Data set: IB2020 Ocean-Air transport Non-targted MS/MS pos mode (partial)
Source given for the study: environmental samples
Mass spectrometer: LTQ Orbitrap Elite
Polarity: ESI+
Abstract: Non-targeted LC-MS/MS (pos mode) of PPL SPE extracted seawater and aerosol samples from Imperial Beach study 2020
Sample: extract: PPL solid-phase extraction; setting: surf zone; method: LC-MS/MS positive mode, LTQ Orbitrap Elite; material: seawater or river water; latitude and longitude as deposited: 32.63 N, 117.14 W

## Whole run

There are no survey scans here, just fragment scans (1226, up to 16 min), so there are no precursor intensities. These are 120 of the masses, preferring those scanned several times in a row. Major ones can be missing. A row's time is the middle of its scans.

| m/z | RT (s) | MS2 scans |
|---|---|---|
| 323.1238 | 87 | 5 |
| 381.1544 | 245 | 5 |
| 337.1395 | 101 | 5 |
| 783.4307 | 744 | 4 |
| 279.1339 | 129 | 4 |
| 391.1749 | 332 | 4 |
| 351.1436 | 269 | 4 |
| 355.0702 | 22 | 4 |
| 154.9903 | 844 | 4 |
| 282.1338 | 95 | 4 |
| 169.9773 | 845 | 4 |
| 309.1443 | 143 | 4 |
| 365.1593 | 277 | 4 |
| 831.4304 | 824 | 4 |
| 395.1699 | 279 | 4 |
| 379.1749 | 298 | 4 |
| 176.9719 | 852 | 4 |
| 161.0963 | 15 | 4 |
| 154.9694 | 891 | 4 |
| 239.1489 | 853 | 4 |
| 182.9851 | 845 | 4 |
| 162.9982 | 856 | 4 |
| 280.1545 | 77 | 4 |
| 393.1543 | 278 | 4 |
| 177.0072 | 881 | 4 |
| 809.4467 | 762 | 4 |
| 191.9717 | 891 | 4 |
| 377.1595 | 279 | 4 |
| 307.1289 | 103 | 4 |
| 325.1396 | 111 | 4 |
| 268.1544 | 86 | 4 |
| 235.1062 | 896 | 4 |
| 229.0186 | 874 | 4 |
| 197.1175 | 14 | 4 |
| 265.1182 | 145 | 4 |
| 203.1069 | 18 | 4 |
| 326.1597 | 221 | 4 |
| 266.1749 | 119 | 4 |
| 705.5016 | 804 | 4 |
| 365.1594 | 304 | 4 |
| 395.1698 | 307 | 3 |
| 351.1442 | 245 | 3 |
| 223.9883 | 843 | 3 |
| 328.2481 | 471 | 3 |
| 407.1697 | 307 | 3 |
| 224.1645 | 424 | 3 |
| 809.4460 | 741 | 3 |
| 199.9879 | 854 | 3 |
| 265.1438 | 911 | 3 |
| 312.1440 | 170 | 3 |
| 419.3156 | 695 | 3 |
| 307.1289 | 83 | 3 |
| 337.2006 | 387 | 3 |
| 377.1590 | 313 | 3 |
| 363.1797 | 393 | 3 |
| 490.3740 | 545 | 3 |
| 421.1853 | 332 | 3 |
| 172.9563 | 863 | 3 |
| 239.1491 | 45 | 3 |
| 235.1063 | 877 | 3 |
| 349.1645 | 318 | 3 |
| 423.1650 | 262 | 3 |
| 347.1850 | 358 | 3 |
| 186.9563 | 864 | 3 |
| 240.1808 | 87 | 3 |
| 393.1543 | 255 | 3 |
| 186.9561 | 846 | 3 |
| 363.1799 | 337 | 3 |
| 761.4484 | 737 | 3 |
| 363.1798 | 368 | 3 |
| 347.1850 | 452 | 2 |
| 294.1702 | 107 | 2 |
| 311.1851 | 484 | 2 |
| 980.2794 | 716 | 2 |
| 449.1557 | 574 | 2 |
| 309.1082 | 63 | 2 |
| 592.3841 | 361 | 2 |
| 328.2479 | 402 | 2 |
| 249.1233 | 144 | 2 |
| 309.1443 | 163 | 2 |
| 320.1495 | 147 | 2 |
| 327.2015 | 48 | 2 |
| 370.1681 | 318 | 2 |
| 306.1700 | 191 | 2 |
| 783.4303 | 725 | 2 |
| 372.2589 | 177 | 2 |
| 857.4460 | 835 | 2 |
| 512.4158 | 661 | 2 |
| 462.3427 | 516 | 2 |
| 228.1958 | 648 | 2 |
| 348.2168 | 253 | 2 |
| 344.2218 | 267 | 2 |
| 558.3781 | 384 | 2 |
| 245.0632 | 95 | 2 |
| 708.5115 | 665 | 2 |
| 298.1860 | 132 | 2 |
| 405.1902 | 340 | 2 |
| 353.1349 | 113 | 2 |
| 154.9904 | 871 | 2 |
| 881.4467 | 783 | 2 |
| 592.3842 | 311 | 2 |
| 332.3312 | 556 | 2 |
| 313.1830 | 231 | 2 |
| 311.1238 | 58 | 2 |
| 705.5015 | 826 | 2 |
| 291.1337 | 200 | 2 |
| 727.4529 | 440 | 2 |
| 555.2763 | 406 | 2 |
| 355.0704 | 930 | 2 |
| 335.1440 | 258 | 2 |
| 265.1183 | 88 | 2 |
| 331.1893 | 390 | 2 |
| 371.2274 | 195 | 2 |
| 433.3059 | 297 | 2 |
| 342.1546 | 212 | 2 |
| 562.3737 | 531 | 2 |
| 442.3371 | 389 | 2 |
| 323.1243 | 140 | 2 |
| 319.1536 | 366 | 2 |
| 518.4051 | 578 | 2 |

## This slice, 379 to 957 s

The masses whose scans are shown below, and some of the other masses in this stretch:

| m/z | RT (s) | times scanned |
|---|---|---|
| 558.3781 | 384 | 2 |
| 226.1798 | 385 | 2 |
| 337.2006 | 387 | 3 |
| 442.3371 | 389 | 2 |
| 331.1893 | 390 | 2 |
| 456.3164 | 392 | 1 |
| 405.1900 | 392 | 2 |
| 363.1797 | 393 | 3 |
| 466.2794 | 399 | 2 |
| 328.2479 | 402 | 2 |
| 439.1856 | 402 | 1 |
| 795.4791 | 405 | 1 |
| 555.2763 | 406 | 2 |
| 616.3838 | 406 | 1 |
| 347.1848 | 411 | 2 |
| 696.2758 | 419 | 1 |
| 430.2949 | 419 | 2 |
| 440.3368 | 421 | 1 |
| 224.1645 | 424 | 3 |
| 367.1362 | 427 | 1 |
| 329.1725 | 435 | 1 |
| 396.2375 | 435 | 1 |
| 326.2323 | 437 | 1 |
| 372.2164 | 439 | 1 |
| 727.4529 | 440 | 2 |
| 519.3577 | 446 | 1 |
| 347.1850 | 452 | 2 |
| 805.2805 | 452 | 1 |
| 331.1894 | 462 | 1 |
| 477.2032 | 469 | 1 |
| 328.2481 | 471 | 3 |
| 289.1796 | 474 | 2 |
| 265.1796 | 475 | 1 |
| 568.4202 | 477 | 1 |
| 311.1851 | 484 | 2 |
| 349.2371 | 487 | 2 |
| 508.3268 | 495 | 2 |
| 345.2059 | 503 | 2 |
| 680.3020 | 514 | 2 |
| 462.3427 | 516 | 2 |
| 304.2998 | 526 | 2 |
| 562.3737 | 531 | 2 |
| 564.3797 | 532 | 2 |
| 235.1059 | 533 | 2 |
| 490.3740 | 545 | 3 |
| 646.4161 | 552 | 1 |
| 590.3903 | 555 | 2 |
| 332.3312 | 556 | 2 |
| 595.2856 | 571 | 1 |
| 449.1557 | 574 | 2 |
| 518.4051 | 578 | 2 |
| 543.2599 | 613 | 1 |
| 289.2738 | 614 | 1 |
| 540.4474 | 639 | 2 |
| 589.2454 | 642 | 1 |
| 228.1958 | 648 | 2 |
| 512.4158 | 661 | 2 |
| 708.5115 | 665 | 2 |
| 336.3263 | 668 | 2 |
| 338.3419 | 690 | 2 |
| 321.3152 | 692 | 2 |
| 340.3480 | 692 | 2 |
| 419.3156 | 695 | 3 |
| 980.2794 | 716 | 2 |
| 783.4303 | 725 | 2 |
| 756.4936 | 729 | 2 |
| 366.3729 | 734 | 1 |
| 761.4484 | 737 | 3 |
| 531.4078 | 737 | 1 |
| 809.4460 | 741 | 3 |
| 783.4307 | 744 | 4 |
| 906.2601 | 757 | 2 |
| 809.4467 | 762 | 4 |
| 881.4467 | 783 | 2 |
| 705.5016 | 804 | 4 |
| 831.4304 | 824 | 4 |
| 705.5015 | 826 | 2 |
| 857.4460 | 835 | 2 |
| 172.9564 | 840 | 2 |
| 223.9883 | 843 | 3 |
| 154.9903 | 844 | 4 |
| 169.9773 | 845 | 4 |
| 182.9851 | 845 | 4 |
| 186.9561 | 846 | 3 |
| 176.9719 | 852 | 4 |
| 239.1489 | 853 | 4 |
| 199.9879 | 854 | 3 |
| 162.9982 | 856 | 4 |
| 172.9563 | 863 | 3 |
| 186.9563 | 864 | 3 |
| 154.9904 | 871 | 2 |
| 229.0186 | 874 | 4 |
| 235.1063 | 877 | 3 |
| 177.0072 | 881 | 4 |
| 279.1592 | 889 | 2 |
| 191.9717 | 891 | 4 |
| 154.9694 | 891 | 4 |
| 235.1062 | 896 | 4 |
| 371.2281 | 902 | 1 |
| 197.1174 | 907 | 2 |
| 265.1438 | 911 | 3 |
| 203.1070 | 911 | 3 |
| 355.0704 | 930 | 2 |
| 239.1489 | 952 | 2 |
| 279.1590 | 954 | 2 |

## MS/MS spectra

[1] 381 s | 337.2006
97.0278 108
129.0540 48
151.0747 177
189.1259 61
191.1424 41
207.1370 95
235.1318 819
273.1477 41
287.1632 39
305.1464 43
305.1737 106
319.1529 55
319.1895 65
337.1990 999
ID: Ion C19H29O5+, likely [M+H]+ of C19H28O5; structure open.
Annotated peaks: 97.0278: C5H5O2+; 129.0540: C6H9O3+; 151.0747: C9H11O2+; 189.1259: C13H17O+; 191.1424: C13H19O+; 207.1370: C13H19O2+; 235.1318: C14H19O3+; 273.1477: C17H21O3+; 287.1632: C18H23O3+; 305.1737: C18H25O4+; 319.1895: C19H27O4+; 337.1990: precursor

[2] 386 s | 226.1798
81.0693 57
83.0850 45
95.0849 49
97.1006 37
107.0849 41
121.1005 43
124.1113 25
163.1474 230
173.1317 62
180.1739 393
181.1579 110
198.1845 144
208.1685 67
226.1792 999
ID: The ion is C13H24NO2+.
Annotated peaks: 81.0693: C6H9+; 83.0850: C6H11+; 95.0849: C7H11+; 97.1006: C7H13+; 107.0849: C8H11+; 121.1005: C9H13+; 124.1113: C8H14N+; 163.1474: C12H19+; 173.1317: C13H17+; 180.1739: C12H22N+; 181.1579: C12H21O+; 198.1845: C12H24NO+; 208.1685: C13H22NO+; 226.1792: precursor

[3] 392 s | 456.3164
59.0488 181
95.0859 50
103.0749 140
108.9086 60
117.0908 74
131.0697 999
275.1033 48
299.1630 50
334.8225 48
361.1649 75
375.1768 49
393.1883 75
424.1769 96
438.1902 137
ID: Ion C21H46NO9+, likely [M+NH4]+ of C21H42O9; structure open.
Annotated peaks: 59.0488: C3H7O+; 95.0859: C7H11+; 103.0749: C5H11O2+; 117.0908: C6H13O2+; 131.0697: C6H11O3+
Chance of each structure for C21H42O9 [M+NH4]+: CC(O)COC(C)COC(C)COC(C)COC(C)COC(C)COC(C)C(=O)O (in silico): 14%; CC(O)COC(C)COC(C)COC(C)COC(C)COC(C)COCCC(=O)O: 5%; not listed: 81%

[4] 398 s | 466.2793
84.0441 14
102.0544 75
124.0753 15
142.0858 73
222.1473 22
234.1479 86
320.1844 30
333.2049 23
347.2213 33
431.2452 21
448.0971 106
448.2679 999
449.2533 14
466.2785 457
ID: Tentative composition C25H40NO7+.
Annotated peaks: 102.0544: C4H8NO2+; 142.0858: C7H12NO2+; 234.1479: C14H20NO2+; 448.2679: C25H38NO6+; 466.2785: precursor

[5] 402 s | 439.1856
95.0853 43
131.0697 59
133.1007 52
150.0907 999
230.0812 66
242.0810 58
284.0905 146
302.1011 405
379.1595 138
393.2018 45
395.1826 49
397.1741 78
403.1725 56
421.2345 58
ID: Tentative composition C24H27N2O6+.
Annotated peaks: 95.0853: C7H11+; 131.0697: C6H11O3+; 133.1007: C10H13+; 150.0907: C9H12NO+; 230.0812: C13H12NO3+; 242.0810: C14H12NO3+; 284.0905: C16H14NO4+; 302.1011: C16H16NO5+; 397.1741: C22H25N2O5+

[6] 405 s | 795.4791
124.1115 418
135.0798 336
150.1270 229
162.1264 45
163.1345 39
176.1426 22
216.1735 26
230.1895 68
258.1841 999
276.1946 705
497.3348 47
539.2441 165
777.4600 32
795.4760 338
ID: Fragments with one fitting formula: 150.1270 C10H16N+, 135.0798 C9H11O+, 124.1115 C8H14N+. Formula: undetermined. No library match.

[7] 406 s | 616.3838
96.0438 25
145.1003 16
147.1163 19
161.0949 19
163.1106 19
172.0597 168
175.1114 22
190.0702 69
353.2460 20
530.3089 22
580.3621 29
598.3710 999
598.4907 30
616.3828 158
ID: Tentative composition C35H54NO8+.
Annotated peaks: 172.0597: C7H10NO4+; 190.0702: C7H12NO5+; 598.3710: C35H52NO7+; 616.3828: precursor

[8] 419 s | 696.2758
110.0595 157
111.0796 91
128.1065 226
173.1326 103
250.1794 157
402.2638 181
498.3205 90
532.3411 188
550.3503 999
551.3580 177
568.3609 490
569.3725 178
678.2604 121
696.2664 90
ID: Fragments with one fitting formula: 128.1065 C7H14NO+, 111.0796 C7H11O+, 110.0595 C6H8NO+. Formula: undetermined. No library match.

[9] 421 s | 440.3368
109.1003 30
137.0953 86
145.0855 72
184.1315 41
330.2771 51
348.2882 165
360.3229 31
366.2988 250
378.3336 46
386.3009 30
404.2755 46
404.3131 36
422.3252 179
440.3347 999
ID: The ion is C25H46NO5+.
Annotated peaks: 109.1003: C8H13+; 137.0953: C9H13O+; 145.0855: C7H13O3+; 184.1315: C10H18NO2+; 330.2771: C22H36NO+; 348.2882: C22H38NO2+; 366.2988: C22H40NO3+; 404.3131: C25H42NO3+; 422.3252: C25H44NO4+; 440.3347: precursor

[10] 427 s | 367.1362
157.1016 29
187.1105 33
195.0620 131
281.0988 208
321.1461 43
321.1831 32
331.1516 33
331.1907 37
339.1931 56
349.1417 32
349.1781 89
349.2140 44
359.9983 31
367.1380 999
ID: Formula: undetermined. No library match.

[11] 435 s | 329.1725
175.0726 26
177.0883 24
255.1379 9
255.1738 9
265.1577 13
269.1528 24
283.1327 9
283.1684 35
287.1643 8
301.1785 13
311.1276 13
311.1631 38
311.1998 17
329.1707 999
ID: Formula: undetermined. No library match.

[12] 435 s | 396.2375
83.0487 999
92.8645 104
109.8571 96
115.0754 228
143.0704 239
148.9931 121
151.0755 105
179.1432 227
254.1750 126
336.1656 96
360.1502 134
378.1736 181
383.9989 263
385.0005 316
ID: Fragments with one fitting formula: 115.0754 C6H11O2+, 83.0487 C5H7O+. Formula: undetermined. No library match.

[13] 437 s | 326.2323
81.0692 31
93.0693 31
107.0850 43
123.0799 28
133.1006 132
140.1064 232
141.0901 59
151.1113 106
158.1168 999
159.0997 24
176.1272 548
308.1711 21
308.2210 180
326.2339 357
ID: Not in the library, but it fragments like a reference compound (CC(C)CC1NC(=O)CCCCCCCC(C)OC(=O)CC1O) offset by -2.0157 = -H2. That gives C18H31NO4 ([M+H]+). The link is tentative.
Annotated peaks: 107.0850: C8H11+; 123.0799: C8H11O+; 133.1006: C10H13+; 140.1064: C8H14NO+; 158.1168: C8H16NO2+; 176.1272: C8H18NO3+; 308.2210: C18H30NO3+; 326.2339: precursor

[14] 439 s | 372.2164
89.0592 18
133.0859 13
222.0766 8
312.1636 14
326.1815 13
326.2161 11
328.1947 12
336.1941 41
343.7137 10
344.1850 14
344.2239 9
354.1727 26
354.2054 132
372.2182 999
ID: Precursor loses H2O to 354.2054, 2 H2O to 336.1941. Tentative formulas, best first: C22H30NO4+, score 0.94. The first would be C22H29NO4 as [M+H]+. Under C22H30NO4+: fragments: 354.2054 C22H28NO3+, 344.1850 C20H26NO4+, 336.1941 C22H26NO2+. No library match.

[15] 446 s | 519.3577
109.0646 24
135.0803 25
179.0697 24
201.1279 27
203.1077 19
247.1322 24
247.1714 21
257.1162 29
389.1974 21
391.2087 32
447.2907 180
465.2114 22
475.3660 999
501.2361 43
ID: The ion is C33H47N2O3+.
Annotated peaks: 447.2907: C33H37N+•; 475.3660: C32H47N2O+

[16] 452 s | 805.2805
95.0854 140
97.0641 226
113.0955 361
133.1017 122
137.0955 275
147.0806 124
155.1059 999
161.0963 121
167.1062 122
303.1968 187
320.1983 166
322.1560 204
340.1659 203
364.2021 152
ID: Fragments with one fitting formula: 167.1062 C10H15O2+, 155.1059 C9H15O2+, 137.0955 C9H13O+, 113.0955 C7H13O+, 97.0641 C6H9O+, 95.0854 C7H11+. Formula: undetermined. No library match.

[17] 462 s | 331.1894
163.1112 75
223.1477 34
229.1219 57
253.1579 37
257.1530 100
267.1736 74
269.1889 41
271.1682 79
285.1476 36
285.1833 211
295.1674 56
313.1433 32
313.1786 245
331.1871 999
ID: The ion is C20H27O4+.
Annotated peaks: 163.1112: C11H15O+; 223.1477: C17H19+; 229.1219: C15H17O2+; 253.1579: C18H21O+; 257.1530: C17H21O2+; 267.1736: C19H23O+; 269.1889: C19H25O+; 271.1682: C18H23O2+; 285.1476: C18H21O3+; 285.1833: C19H25O2+; 295.1674: C20H23O2+; 313.1786: C20H25O3+; 331.1871: precursor

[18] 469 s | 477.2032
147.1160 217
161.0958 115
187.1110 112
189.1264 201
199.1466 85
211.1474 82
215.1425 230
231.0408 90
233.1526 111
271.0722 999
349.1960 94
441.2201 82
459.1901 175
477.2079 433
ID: Precursor loses H2O to 459.1901. Tentative formulas, best first: C25H34O7P+, score 0.82. The first would be C25H33O7P as [M+H]+. Under C25H34O7P+: assigned product ions: 459.1901 C25H32O6P+, 271.0722 C12H16O5P+, 233.1526 C15H21O2+, 231.0408 C9H12O5P+, 215.1425 C15H19O+, 211.1474 C16H19+, 199.1466 C15H19+, 189.1264 C13H17O+, 187.1110 C13H15O+, 161.0958 C11H13O+, 147.1160 C11H15+. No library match.

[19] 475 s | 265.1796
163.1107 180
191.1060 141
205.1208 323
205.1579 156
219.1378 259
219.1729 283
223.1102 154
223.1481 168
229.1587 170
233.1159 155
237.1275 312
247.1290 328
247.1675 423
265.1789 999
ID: The ion is C16H25O3+.
Annotated peaks: 163.1107: C11H15O+; 191.1060: C12H15O2+; 205.1208: C13H17O2+; 205.1579: C14H21O+; 219.1378: C14H19O2+; 219.1729: C15H23O+; 229.1587: C16H21O+; 247.1675: C16H23O2+; 265.1789: precursor

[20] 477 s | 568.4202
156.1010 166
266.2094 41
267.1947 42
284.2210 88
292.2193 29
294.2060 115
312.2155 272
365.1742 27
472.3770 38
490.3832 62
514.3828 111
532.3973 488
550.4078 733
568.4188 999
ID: Tentative composition C32H58NO7+.
Annotated peaks: 156.1010: C8H14NO2+; 267.1947: C16H27O3+; 284.2210: C16H30NO3+; 294.2060: C17H28NO3+; 312.2155: C17H30NO4+; 472.3770: C30H50NO3+; 532.3973: C32H54NO5+; 550.4078: C32H56NO6+; 568.4188: precursor

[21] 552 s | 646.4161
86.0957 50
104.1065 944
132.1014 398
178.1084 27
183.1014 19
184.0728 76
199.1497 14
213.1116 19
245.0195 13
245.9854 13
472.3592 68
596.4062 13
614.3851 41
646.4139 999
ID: Fragments with one fitting formula: 132.1014 C6H14NO2+, 104.1065 C5H14NO+, 86.0957 C5H12N+. Often a marker: 104.1065 (choline); isomers are possible. Formula: undetermined. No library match.

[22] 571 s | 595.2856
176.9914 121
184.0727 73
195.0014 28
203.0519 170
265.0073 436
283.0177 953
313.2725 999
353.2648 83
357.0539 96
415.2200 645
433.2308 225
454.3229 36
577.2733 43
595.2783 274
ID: Probably LPI 16:0, C25H49O12P, as [M+Na]+.
Annotated peaks: 176.9914: C3H7NaO5P+; 203.0519: C6H12NaO6+; 265.0073: C6H11NaO8P+; 283.0177: C6H13NaO9P+; 313.2725: C19H37O3+; 353.2648: C19H38NaO4+; 357.0539: C9H19NaO11P+; 415.2200: C19H37NaO6P+; 433.2308: C19H39NaO7P+; 577.2733: C25H47NaO11P+; 595.2783: precursor

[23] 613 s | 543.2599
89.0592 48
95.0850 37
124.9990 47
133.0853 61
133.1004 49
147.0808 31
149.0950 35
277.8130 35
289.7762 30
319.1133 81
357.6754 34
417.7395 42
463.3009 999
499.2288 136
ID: Precursor loses SO3 to 463.3009. Fragments with one fitting formula: 133.0853 C6H13O3+. Formula: undetermined. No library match.

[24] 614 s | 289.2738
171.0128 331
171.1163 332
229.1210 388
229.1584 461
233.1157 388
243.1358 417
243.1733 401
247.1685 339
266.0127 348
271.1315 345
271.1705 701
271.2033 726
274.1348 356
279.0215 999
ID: Tentative composition C17H37O3+. This spectrum alone may not be enough to confirm it.

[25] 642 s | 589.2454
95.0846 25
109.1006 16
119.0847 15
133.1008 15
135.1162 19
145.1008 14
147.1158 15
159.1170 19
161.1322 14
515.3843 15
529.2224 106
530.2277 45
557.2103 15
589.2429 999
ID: Precursor loses C2H4O2 to 529.2224. Fragments with one fitting formula: 161.1322 C12H17+, 147.1158 C11H15+, 145.1008 C11H13+, 135.1162 C10H15+, 133.1008 C10H13+, 119.0847 C9H11+, 109.1006 C8H13+, 95.0846 C7H11+. Formula: undetermined. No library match.

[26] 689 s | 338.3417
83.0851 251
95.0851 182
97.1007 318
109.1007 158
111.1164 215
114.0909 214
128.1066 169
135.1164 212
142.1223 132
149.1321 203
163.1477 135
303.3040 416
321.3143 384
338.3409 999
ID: [M+H]+ of FA 22:1 amide, C22H43NO; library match, given at the level the spectrum supports.
Annotated peaks: 83.0851: C6H11+; 95.0851: C7H11+; 97.1007: C7H13+; 109.1007: C8H13+; 111.1164: C8H15+; 114.0909: C6H12NO+; 128.1066: C7H14NO+; 135.1164: C10H15+; 142.1223: C8H16NO+; 149.1321: C11H17+; 163.1477: C12H19+; 303.3040: C22H39+; 321.3143: C22H41O+; 338.3409: precursor

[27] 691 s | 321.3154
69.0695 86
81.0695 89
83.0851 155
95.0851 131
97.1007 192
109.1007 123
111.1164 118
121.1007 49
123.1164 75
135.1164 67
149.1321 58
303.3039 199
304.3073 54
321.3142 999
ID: Comes out with scan 26, and together they fit one molecule, C22H43NO, as [M+H]+ there and [M+H-NH3]+ here. The ion is then C22H41O+.
Annotated peaks: 69.0695: C5H9+; 81.0695: C6H9+; 83.0851: C6H11+; 95.0851: C7H11+; 97.1007: C7H13+; 109.1007: C8H13+; 111.1164: C8H15+; 121.1007: C9H13+; 123.1164: C9H15+; 135.1164: C10H15+; 149.1321: C11H17+; 303.3039: C22H39+; 321.3142: precursor

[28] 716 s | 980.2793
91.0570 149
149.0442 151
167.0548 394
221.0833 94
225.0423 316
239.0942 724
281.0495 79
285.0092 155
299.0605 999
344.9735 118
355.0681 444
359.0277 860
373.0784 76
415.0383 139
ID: Reads as siloxane background ion.

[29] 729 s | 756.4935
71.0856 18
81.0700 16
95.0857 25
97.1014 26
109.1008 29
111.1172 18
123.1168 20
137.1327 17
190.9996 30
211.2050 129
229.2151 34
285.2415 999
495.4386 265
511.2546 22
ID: Fragments are those of a sulfoquinovosyldiacylglycerol. Mass fits SQDG 14:0_14:0, C37H70O12S, as [M+NH4]+. Branching and the place of the chain on the backbone are not determined.
Annotated peaks: 211.2050: C14H27O+; 285.2415: C17H33O3+; 495.4386: C31H59O4+

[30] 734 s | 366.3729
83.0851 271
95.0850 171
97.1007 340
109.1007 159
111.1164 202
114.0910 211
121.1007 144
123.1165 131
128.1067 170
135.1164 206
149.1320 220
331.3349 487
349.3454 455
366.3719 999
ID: Ion C24H48NO+, likely [M+H]+ of C24H47NO; structure open.
Annotated peaks: 83.0851: C6H11+; 95.0850: C7H11+; 97.1007: C7H13+; 109.1007: C8H13+; 111.1164: C8H15+; 114.0910: C6H12NO+; 121.1007: C9H13+; 123.1165: C9H15+; 128.1067: C7H14NO+; 135.1164: C10H15+; 149.1320: C11H17+; 331.3349: C24H43+; 349.3454: C24H45O+; 366.3719: precursor

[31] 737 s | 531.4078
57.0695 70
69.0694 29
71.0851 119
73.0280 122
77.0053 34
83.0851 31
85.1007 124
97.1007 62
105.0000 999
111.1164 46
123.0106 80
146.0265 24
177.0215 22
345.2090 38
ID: C30H58O5S, [M+H]+: O=C(CCSCCC(=O)OCCCCCCCCCCCC)OCCCCCCC(O)CCCCC or an isomer (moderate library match). Branching and double-bond position are not determined by this spectrum.
Annotated peaks: 71.0851: C5H11+; 73.0280: C3H5O2+; 77.0053: C2H5OS+; 83.0851: C6H11+; 85.1007: C6H13+; 97.1007: C7H13+; 105.0000: C3H5O2S+; 111.1164: C8H15+; 123.0106: C3H7O3S+; 177.0215: C6H9O4S+; 345.2090: C18H33O4S+

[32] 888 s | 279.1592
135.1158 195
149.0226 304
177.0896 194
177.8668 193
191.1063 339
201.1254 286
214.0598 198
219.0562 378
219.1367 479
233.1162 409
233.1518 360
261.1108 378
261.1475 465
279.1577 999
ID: The ion is C16H23O4+.
Annotated peaks: 135.1158: C10H15+; 149.0226: C8H5O3+; 177.0896: C11H13O2+; 191.1063: C12H15O2+; 219.1367: C14H19O2+; 233.1162: C14H17O3+; 233.1518: C15H21O2+; 261.1475: C16H21O3+; 279.1577: precursor
Chance of each structure for C16H22O4 [M+H]+: C=C1C(O)C2OC23CC2CC(C)(C(=O)OC)CC2C13C: 6%; 3-(2-adamantylidene)-4-ethoxy-4-oxobutanoic acid, CCOC(=O)C(CC(=O)O)=C1C2CC3CC(C2)CC1C3: 4%; COC(=O)C12OC1(C)C13CCC(C)C1CCC3(C)C2=O (in silico): 3%; not listed: 87%

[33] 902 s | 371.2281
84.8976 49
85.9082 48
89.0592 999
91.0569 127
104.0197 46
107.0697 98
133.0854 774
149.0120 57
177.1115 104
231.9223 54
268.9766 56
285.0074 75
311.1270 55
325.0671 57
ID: [M+H]+ of C16H34O9: Octaethylene glycol, OCCOCCOCCOCCOCCOCCOCCOCCO, or an isomer much like it. Class: Organooxygen compounds.
Annotated peaks: 89.0592: C4H9O2+; 107.0697: C4H11O3+; 133.0854: C6H13O3+; 177.1115: C8H17O4+
Chance of each structure for C16H34O9 [M+H]+: Octaethylene glycol, OCCOCCOCCOCCOCCOCCOCCOCCO: 45%; not listed: 55%

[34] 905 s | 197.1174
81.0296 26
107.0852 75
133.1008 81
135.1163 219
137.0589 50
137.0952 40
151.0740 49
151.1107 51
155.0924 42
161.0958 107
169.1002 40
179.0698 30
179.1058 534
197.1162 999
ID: C11H16O3, [M+H]+: Loliolide or an isomer (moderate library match). CC1(C)CC(O)CC2(C)OC(=O)C=C12.
Annotated peaks: 107.0852: C8H11+; 133.1008: C10H13+; 135.1163: C10H15+; 137.0589: C8H9O2+; 137.0952: C9H13O+; 151.0740: C9H11O2+; 151.1107: C10H15O+; 161.0958: C11H13O+; 179.1058: C11H15O2+; 197.1162: precursor

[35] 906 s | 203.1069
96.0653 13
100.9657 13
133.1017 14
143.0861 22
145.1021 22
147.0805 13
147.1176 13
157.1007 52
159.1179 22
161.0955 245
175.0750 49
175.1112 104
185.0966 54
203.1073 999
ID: The ion is C13H15O2+. This ion alone may not settle the call.
Annotated peaks: 147.0805: C10H11O+; 157.1007: C12H13+; 161.0955: C11H13O+; 175.0750: C11H11O2+; 175.1112: C12H15O+; 203.1073: precursor

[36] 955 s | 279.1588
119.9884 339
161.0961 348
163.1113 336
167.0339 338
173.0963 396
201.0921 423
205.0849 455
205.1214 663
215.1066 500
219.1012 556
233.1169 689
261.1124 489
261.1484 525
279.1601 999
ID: The ion is C16H23O4+.
Annotated peaks: 161.0961: C11H13O+; 163.1113: C11H15O+; 167.0339: C8H7O4+; 173.0963: C12H13O+; 205.0849: C12H13O3+; 205.1214: C13H17O2+; 215.1066: C14H15O2+; 219.1012: C13H15O3+; 233.1169: C14H17O3+; 261.1484: C16H21O3+; 279.1601: precursor

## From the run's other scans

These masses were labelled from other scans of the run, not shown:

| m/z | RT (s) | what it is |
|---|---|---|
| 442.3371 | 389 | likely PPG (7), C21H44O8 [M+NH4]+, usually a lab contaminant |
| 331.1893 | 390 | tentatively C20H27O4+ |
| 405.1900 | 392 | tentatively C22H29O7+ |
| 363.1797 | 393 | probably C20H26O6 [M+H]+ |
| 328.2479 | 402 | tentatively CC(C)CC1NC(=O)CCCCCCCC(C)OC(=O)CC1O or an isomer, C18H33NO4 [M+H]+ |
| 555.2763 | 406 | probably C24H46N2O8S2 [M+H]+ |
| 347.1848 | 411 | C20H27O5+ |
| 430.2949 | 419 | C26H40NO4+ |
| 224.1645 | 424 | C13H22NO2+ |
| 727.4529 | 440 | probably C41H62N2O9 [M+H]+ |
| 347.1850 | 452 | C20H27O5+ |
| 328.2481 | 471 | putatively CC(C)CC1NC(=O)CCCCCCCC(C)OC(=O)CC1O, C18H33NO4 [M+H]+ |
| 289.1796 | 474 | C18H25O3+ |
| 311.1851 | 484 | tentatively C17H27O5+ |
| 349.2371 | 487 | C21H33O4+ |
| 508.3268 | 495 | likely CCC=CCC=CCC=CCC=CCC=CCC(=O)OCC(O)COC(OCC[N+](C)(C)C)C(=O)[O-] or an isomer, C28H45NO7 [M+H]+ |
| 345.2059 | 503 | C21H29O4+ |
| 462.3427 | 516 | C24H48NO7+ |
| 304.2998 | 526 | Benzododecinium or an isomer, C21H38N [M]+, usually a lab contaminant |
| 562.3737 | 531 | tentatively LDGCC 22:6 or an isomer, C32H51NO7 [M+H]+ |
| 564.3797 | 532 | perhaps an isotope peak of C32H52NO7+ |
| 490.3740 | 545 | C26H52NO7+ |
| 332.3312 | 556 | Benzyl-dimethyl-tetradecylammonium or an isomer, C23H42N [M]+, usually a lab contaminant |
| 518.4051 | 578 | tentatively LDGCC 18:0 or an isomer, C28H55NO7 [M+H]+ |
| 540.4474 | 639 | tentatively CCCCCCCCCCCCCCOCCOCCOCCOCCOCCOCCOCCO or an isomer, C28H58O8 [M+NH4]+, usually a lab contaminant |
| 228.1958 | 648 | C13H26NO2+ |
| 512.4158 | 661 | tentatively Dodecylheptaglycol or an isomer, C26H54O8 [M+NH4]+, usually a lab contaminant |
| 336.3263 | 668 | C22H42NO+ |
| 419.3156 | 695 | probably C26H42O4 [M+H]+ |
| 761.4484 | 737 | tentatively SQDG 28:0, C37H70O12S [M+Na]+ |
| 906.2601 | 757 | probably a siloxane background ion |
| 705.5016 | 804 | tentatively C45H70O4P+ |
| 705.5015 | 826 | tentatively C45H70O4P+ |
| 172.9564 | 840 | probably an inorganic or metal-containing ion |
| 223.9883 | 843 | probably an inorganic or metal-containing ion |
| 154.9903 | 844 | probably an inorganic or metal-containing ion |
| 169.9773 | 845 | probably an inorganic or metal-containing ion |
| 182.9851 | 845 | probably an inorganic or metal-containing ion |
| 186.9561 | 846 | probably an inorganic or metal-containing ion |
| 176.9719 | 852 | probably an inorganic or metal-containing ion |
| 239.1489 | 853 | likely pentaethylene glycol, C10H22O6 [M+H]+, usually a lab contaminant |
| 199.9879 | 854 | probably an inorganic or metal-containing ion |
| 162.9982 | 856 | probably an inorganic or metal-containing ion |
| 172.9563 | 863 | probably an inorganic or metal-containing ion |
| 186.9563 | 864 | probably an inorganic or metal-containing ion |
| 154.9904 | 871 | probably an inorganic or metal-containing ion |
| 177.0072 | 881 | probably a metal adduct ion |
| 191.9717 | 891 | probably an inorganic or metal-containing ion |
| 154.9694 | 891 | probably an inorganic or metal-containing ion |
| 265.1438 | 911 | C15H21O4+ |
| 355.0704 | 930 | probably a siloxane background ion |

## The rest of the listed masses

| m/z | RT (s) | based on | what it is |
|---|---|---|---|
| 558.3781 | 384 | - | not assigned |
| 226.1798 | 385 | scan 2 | C13H24NO2+ |
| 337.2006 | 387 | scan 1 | probably C19H28O5 [M+H]+ |
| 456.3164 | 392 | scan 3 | probably C21H42O9 [M+NH4]+ |
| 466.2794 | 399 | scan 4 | tentatively C25H40NO7+ |
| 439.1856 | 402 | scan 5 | tentatively C24H27N2O6+ |
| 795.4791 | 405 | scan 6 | not assigned |
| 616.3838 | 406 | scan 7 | tentatively C35H54NO8+ |
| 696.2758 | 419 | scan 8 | not assigned |
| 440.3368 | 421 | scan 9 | C25H46NO5+ |
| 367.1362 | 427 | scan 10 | not assigned |
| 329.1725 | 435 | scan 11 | not assigned |
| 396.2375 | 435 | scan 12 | not assigned |
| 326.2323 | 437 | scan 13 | probably C18H31NO4 [M+H]+ |
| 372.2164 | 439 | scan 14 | not assigned |
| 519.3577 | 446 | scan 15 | C33H47N2O3+ |
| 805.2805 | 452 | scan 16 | not assigned |
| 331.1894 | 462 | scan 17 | C20H27O4+ |
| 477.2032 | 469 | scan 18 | not assigned |
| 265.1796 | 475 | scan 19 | C16H25O3+ |
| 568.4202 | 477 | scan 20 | tentatively C32H58NO7+ |
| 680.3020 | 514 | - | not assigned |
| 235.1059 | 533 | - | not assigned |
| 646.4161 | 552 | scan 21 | not assigned |
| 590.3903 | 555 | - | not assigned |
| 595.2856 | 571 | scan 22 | likely LPI 16:0, C25H49O12P [M+Na]+ |
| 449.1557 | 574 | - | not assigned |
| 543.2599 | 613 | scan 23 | not assigned |
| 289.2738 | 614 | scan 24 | tentatively C17H37O3+ |
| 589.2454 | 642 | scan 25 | not assigned |
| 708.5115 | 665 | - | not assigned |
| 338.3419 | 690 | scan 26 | putatively FA 22:1 amide, C22H43NO [M+H]+, usually a lab contaminant |
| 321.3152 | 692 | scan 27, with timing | probably [M+H-NH3]+ of the molecule that gives 338.3419 (putatively FA 22:1 amide), usually a lab contaminant |
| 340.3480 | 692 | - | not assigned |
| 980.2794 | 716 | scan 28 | probably a siloxane background ion |
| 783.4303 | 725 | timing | probably [M+2Na-H]+ of the molecule that gives 756.4936 (SQDG 14:0_14:0) |
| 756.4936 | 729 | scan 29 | SQDG 14:0_14:0, C37H70O12S [M+NH4]+ |
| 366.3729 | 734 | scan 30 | probably C24H47NO [M+H]+ |
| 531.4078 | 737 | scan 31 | tentatively CCCCCCCCCCCCOC(=O)CCSCCC(=O)OCCCCCCC(O)CCCCC or an isomer, C30H58O5S [M+H]+, usually a lab contaminant |
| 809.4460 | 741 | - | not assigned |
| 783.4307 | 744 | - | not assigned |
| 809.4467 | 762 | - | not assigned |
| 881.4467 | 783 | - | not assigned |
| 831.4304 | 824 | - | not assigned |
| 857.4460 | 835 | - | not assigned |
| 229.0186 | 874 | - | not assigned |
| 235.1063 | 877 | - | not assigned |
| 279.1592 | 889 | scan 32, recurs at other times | C16H23O4+ (perhaps background, or a peak's tail) |
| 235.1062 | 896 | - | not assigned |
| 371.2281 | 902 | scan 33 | Octaethylene glycol or an isomer, C16H34O9 [M+H]+, usually a lab contaminant |
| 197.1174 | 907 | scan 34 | tentatively Loliolide or an isomer, C11H16O3 [M+H]+ |
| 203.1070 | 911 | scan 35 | probably C13H15O2+ |
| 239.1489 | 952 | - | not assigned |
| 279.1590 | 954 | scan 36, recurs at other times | C16H23O4+ (perhaps background, or a peak's tail) |

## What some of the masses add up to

- At 690 s, 2 masses probably come from one molecule, putatively FA 22:1 amide (C22H43NO), usually a lab contaminant: 338.3419 [M+H]+ and 321.3152 [M+H-NH3]+.
- At 729 s, 2 masses probably come from one molecule, SQDG 14:0_14:0 (C37H70O12S): 756.4936 [M+NH4]+ and 783.4303 [M+2Na-H]+.